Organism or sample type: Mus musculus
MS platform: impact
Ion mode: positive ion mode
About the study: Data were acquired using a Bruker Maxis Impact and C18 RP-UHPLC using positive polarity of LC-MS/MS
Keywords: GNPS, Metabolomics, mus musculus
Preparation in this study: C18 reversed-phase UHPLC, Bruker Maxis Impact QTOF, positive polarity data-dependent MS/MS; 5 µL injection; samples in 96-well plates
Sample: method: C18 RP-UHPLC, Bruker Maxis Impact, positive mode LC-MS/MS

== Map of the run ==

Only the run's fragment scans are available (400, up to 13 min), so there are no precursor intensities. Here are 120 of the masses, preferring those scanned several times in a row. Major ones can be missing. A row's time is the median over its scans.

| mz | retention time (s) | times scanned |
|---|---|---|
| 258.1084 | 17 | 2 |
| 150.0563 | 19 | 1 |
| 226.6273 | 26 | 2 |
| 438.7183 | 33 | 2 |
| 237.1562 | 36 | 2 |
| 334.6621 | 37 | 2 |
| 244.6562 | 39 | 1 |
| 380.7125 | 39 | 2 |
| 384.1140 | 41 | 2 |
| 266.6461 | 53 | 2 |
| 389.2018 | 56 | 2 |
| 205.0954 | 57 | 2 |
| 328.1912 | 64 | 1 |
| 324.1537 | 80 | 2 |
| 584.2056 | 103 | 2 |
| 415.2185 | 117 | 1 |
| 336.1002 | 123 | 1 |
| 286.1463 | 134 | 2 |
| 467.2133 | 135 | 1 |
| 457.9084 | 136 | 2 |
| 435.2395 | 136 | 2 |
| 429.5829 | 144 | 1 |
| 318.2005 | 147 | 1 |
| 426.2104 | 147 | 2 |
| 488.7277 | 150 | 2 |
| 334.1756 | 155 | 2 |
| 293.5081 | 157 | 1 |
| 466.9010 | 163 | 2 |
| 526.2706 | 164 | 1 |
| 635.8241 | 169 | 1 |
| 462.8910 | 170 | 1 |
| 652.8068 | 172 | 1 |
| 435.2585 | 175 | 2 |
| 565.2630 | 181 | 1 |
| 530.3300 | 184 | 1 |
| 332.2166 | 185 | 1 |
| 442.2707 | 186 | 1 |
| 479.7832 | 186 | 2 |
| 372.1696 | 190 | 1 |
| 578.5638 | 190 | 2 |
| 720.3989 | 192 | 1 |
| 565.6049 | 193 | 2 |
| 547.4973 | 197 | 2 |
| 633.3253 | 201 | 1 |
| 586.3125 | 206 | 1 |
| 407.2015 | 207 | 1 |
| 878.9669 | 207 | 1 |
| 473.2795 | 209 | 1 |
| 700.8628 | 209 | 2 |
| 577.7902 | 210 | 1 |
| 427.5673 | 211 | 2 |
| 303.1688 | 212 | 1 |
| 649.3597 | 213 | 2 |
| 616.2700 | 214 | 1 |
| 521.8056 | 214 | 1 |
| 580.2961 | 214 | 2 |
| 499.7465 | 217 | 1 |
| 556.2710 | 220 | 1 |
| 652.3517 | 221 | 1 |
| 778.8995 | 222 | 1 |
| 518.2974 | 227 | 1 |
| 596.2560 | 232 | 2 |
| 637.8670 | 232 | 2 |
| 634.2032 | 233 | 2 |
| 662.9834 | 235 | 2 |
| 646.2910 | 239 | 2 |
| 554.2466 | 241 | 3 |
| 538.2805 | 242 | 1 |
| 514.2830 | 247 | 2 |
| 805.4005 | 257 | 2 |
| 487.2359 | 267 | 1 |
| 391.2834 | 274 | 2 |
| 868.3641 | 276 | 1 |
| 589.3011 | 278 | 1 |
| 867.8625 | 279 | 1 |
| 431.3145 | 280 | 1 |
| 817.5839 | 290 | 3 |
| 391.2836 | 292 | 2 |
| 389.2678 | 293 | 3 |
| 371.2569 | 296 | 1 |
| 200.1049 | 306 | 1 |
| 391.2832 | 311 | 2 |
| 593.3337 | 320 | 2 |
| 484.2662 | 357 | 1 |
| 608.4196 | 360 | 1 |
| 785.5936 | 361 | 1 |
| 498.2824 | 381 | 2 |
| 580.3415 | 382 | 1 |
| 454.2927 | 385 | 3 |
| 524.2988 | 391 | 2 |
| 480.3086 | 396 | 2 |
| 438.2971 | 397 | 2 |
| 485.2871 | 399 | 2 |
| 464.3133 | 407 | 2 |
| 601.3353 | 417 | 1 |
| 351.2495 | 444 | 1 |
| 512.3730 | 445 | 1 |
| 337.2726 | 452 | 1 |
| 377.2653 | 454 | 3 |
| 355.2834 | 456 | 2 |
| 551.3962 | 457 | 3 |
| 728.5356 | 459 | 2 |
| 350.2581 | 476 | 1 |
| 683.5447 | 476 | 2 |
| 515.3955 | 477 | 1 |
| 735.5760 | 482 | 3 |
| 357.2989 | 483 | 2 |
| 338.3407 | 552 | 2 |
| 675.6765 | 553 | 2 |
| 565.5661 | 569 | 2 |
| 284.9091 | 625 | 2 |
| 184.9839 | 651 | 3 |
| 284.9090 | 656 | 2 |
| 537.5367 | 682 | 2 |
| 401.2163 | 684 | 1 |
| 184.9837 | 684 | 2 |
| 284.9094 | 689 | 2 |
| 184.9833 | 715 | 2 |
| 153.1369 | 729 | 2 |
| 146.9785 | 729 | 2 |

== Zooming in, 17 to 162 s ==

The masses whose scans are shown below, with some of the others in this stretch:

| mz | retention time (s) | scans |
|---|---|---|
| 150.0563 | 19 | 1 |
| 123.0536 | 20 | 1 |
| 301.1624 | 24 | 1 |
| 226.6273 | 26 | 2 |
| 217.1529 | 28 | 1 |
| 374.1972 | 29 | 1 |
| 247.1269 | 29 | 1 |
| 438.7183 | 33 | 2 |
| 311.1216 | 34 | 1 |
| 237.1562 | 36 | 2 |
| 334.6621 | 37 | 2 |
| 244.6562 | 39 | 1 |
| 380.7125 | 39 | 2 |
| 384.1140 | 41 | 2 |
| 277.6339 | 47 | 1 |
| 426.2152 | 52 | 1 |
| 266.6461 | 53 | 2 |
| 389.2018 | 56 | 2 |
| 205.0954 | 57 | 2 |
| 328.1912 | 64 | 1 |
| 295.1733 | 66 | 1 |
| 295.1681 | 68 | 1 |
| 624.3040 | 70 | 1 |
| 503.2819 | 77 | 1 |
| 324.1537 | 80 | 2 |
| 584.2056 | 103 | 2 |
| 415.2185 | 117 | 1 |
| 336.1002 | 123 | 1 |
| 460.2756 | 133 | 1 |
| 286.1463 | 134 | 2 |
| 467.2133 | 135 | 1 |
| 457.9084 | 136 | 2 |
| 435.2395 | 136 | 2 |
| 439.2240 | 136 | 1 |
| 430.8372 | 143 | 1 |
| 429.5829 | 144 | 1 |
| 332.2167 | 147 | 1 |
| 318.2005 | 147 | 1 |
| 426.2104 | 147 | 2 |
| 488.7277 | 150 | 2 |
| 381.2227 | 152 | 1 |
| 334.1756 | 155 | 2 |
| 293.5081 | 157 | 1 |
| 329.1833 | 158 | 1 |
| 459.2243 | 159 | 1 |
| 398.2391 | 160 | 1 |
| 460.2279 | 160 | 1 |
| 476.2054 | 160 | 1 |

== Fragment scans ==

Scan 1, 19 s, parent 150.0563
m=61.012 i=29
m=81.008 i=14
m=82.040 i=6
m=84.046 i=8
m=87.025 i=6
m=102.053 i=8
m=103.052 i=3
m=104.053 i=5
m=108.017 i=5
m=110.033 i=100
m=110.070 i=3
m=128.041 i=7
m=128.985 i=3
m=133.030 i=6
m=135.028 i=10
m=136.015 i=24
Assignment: Best ion formula, uncertain: C5H12NO2S+. Much of the strong signal is not assigned to this ion.

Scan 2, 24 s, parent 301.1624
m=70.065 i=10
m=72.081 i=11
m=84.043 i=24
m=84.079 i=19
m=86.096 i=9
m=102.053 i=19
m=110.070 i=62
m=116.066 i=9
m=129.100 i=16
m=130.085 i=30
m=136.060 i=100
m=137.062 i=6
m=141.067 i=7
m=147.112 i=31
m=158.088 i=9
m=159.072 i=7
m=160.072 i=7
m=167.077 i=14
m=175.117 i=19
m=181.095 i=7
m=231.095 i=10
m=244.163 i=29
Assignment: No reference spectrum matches. Formula: undetermined. Fragments with one fitting formula: 102.053 C4H8NO2+, 86.096 C5H12N+, 84.079 C5H10N+, 72.081 C4H10N+, 70.065 C4H8N+.

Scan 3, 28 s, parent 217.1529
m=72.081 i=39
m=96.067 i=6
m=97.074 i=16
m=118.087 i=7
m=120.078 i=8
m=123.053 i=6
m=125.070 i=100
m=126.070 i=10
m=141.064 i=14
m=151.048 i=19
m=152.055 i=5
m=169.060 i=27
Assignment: Ion formula C10H21N2O3+; adduct and structure open. A better scan would help confirm this. Much of the strong signal is not assigned to this ion.

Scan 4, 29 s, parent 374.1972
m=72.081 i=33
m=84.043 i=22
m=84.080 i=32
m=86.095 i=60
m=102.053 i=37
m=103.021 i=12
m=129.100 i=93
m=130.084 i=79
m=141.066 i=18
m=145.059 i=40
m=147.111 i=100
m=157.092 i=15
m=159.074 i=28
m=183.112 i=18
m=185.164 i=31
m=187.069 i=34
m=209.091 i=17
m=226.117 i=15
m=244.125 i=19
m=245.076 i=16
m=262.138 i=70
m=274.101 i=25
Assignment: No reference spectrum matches. Formula: undetermined. Fragments with one fitting formula: 102.053 C4H8NO2+, 86.095 C5H12N+, 84.080 C5H10N+, 72.081 C4H10N+.

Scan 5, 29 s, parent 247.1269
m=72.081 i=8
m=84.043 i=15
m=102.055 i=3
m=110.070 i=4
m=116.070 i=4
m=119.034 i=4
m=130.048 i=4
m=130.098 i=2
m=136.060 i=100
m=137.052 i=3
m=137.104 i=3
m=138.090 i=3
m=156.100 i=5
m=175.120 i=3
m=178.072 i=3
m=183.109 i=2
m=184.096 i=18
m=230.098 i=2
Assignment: Ion C10H19N2O5+, likely [M+H]+ of C10H18N2O5; structure open. A better scan would help confirm this. (p = 0.77).
Annotated peaks:
  72.081 C4H10N+
  84.043 C4H6NO+
  136.060 C4H10NO4+
  156.100 C8H14NO2+ (C2H5NO3 lost)
  184.096 C9H14NO3+ (CH5NO2 lost)
Possible structures for C10H18N2O5 [M+H]+ (probability):
  gamma-glutamylvaline, CC(C)C(NC(=O)CCC(N)C(=O)O)C(=O)O 32%
  2-amino-5-[[(1S)-1-carboxybutyl]amino]-5-oxopentanoic acid, CCCC(NC(=O)CCC(N)C(=O)O)C(=O)O 4%
  not listed 64%

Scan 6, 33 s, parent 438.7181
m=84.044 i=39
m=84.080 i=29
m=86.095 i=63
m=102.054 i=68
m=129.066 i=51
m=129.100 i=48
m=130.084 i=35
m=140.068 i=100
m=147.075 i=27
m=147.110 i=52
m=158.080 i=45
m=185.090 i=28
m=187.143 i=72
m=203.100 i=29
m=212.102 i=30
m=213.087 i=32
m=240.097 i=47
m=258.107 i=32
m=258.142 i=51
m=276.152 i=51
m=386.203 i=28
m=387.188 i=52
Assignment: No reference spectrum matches. Formula: undetermined. Fragments with one fitting formula: 147.110 C6H15N2O2+, 102.054 C4H8NO2+, 86.095 C5H12N+, 84.080 C5H10N+, 84.044 C4H6NO+.

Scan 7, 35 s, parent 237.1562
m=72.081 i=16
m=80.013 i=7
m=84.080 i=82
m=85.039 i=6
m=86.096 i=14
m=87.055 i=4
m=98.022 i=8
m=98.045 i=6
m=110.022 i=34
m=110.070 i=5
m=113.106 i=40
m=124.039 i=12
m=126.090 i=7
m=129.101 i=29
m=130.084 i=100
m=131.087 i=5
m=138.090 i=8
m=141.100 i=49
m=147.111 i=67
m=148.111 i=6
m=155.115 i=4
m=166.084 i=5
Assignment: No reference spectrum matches. Formula: undetermined. Fragments with one fitting formula: 148.111 C10H14N+, 147.111 C6H15N2O2+, 113.106 C6H13N2+, 86.096 C5H12N+, 85.039 C3H5N2O+, 84.080 C5H10N+, 72.081 C4H10N+.

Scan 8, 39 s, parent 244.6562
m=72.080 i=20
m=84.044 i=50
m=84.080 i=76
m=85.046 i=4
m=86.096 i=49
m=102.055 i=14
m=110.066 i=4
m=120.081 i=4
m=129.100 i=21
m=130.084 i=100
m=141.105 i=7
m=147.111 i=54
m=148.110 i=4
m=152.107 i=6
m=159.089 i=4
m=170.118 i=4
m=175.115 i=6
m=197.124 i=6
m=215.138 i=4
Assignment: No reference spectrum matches. Formula: undetermined.

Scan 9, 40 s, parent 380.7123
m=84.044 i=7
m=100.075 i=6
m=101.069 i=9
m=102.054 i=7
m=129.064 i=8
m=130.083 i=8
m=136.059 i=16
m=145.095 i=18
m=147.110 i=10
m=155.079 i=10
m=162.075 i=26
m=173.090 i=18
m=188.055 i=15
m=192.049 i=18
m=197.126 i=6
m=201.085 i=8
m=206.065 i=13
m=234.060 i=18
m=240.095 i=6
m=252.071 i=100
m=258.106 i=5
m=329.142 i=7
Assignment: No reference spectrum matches. Formula: undetermined. Fragments with one fitting formula: 147.110 C6H15N2O2+, 102.054 C4H8NO2+, 101.069 C4H9N2O+, 84.044 C4H6NO+.

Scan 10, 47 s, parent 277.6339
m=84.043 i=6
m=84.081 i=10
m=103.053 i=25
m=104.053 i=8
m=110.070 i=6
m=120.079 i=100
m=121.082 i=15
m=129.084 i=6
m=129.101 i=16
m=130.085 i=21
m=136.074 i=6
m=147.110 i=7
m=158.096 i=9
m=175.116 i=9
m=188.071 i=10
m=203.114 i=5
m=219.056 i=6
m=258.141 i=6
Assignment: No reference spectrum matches. Formula: undetermined.

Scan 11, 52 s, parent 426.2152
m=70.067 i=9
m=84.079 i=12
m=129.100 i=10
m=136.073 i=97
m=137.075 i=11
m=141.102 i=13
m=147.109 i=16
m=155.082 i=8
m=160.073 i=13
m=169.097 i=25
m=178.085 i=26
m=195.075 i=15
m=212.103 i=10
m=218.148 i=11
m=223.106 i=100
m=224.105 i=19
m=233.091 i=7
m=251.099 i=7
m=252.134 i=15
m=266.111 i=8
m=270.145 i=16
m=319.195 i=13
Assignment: Tentatively Tryptophan, NC(Cc1c[nH]c2ccccc12)C(=O)O (C11H12N2O2, [2M+NH4]+). Another ion of the same compound would help confirm this. (p = 0.54).
Annotated peaks:
  84.079 C5H10N+
  129.100 C6H13N2O+
  141.102 C7H13N2O+
  169.097 C8H13N2O2+
  178.085 C10H12NO2+
  195.075 C9H11N2O3+
  218.148 C9H20N3O3+
  223.106 C11H15N2O3+
  224.105 C15H14NO+
  233.091 C12H13N2O3+
  266.111 C12H16N3O4+
  270.145 C17H20NO2+

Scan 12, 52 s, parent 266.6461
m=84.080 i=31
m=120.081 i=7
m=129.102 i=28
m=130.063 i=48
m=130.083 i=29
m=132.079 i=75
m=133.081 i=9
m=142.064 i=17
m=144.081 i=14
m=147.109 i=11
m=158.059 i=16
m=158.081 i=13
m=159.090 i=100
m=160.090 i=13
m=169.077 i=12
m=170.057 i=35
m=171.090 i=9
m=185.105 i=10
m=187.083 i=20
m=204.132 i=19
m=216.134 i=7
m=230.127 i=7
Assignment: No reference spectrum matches. Formula: undetermined.

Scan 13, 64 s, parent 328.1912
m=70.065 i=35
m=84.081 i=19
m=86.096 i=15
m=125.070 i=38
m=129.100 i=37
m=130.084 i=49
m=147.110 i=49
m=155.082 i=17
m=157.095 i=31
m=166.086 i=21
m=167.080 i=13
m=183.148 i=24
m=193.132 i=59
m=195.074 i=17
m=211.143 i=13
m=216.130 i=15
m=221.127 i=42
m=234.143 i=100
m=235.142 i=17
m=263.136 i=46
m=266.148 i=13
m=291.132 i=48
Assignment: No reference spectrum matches. Formula: undetermined. Fragments with one fitting formula: 147.110 C6H15N2O2+, 86.096 C5H12N+, 84.081 C5H10N+, 70.065 C4H8N+.

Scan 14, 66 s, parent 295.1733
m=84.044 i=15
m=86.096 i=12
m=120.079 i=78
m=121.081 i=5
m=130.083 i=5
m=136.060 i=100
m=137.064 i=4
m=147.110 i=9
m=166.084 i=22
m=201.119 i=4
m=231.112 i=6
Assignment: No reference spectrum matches. Formula: undetermined. Fragments with one fitting formula: 147.110 C6H15N2O2+, 86.096 C5H12N+, 84.044 C4H6NO+.

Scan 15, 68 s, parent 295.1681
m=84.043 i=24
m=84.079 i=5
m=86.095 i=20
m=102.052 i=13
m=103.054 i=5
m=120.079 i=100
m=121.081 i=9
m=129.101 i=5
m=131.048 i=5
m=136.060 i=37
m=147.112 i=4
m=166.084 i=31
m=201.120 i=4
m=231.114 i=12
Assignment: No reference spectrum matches. Tentative formulas, best first: C12H27N2O4S+, score 0.09. Fragments with one fitting formula: 86.095 C5H12N+.

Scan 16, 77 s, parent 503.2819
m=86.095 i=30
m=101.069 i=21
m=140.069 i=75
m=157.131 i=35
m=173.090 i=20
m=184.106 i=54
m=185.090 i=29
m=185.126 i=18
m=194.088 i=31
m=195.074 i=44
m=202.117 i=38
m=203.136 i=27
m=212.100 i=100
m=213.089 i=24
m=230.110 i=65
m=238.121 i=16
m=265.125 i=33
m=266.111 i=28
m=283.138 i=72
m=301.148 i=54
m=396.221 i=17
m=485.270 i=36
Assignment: Ion C21H39N6O8+, likely [M+H]+ of C21H38N6O8; structure open. (p = 0.86).
Annotated peaks:
  86.095 C5H12N+
  140.069 C7H10NO2+
  157.131 C8H17N2O+
  173.090 C7H13N2O3+
  184.106 C8H14N3O2+
  185.090 C8H13N2O3+
  185.126 C9H17N2O2+
  195.074 C9H11N2O3+
  202.117 C8H16N3O3+
  203.136 C9H19N2O3+
  212.100 C9H14N3O3+
  213.089 C14H13O2+
  230.110 C9H16N3O4+
  238.121 C16H16NO+
  266.111 C12H16N3O4+
  301.148 C12H21N4O5+
  396.221 C18H30N5O5+
  485.270 C21H37N6O7+ (H2O lost)
Possible structures for C21H38N6O8 [M+H]+ (probability):
  CC(C)CC(NC(=O)C(C)NC(=O)C(NC(=O)C(N)CCC(N)=O)C(C)O)C(=O)NC(C)C(=O)O (in silico) 13%
  not listed 87%

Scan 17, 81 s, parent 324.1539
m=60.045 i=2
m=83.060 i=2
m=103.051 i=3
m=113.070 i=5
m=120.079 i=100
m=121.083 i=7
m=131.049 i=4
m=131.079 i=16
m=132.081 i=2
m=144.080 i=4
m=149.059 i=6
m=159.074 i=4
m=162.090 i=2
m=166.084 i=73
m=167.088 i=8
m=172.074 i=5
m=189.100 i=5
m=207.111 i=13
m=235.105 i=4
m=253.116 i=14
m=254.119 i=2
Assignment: Likely Ala-Ser-Phe, CC(N)C(=O)NC(CO)C(=O)NC(Cc1ccccc1)C(=O)O or a close isomer (C15H21N3O5, [M+H]+). (p = 0.77).
Annotated peaks:
  113.070 C5H9N2O+
  120.079 C8H10N+
  131.079 C5H11N2O2+
  149.059 C9H9O2+
  159.074 C6H11N2O3+
  166.084 C9H12NO2+
  172.074 C11H10NO+
  189.100 C11H13N2O+
  207.111 C11H15N2O2+
  253.116 C12H17N2O4+ (C3H5NO lost)

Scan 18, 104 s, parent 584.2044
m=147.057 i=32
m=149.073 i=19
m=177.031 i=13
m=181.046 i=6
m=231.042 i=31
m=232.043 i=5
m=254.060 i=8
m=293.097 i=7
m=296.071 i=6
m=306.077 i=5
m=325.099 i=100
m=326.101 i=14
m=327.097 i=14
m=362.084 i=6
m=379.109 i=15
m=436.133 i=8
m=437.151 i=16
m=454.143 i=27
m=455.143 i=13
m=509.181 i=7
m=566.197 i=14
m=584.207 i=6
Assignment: Best ion formula, uncertain: C21H38N5O10S2+. (p = 0.52).
Annotated peaks:
  147.057 C5H11N2OS+
  149.073 C5H13N2OS+

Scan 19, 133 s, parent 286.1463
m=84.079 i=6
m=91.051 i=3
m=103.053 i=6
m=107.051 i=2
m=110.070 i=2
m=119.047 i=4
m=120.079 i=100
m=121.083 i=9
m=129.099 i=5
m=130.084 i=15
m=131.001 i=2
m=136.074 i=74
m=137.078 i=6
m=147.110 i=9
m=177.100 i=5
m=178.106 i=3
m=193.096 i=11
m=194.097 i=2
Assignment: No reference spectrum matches. Formula: undetermined. Fragments with one fitting formula: 147.110 C6H15N2O2+, 84.079 C5H10N+.

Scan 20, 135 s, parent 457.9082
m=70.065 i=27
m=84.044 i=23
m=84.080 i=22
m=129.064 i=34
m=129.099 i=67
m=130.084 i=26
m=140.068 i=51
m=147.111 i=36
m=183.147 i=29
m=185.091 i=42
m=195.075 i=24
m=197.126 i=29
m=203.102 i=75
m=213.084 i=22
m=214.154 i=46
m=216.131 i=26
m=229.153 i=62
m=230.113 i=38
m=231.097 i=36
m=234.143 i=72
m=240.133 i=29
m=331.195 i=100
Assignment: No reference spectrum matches. Formula: undetermined. Fragments with one fitting formula: 84.080 C5H10N+, 84.044 C4H6NO+, 70.065 C4H8N+.

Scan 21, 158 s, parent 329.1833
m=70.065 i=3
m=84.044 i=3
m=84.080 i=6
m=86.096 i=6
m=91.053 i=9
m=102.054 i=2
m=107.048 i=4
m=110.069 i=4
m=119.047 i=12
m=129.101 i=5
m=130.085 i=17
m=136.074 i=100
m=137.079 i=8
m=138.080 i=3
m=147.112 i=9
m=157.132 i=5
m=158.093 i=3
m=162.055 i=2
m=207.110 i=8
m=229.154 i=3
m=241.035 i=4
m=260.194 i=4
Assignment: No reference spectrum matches. Formula: undetermined. Fragments with one fitting formula: 86.096 C5H12N+, 84.080 C5H10N+.

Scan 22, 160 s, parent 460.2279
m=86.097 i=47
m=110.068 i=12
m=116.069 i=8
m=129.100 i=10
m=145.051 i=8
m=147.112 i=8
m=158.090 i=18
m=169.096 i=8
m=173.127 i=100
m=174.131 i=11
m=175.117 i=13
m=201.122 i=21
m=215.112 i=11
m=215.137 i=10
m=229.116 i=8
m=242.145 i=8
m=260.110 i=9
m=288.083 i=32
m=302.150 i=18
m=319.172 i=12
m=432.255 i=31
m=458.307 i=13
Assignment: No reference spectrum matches. Formula: undetermined. Fragments with one fitting formula: 116.069 C5H10NO2+, 86.097 C5H12N+.

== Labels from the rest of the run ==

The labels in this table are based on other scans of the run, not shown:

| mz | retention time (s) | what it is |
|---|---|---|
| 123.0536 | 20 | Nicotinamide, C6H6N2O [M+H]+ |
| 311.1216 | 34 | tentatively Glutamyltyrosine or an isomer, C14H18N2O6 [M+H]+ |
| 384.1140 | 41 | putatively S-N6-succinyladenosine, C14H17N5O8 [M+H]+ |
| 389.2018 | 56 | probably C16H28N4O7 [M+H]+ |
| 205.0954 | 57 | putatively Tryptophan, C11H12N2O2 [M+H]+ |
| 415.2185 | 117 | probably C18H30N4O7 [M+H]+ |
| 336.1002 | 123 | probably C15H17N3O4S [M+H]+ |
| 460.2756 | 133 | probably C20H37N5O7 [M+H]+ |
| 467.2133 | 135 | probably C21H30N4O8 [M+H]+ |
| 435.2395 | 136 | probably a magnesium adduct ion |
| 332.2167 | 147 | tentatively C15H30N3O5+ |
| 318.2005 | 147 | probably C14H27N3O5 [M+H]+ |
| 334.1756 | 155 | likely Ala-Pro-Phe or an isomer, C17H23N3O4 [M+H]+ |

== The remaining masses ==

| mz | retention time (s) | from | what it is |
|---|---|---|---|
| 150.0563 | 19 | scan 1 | tentatively C5H12NO2S+ (the spectrum may be mixed) |
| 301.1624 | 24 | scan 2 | unassigned |
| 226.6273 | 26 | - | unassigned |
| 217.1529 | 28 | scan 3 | probably C10H21N2O3+ (the spectrum may be mixed) |
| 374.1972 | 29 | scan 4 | unassigned |
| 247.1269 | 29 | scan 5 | probably C10H18N2O5 [M+H]+ |
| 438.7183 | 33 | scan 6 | unassigned |
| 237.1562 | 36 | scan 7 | unassigned |
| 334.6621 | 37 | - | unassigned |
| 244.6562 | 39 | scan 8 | unassigned |
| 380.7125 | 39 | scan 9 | unassigned |
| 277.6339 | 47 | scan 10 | unassigned |
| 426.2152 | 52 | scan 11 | tentatively Tryptophan, C11H12N2O2 [2M+NH4]+ |
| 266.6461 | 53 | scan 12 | unassigned |
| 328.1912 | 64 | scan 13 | unassigned |
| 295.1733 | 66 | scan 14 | unassigned |
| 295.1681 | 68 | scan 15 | unassigned |
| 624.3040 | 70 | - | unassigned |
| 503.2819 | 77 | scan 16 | probably C21H38N6O8 [M+H]+ |
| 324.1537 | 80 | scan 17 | likely Ala-Ser-Phe or an isomer, C15H21N3O5 [M+H]+ |
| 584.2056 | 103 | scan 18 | tentatively C21H38N5O10S2+ |
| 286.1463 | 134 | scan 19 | unassigned |
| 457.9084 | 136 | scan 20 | unassigned |
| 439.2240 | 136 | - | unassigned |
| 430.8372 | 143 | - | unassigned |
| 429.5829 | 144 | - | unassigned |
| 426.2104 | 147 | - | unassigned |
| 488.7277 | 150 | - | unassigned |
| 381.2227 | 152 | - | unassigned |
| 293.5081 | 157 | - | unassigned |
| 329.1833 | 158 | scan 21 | unassigned |
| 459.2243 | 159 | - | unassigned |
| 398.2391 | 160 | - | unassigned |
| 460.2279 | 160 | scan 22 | unassigned |
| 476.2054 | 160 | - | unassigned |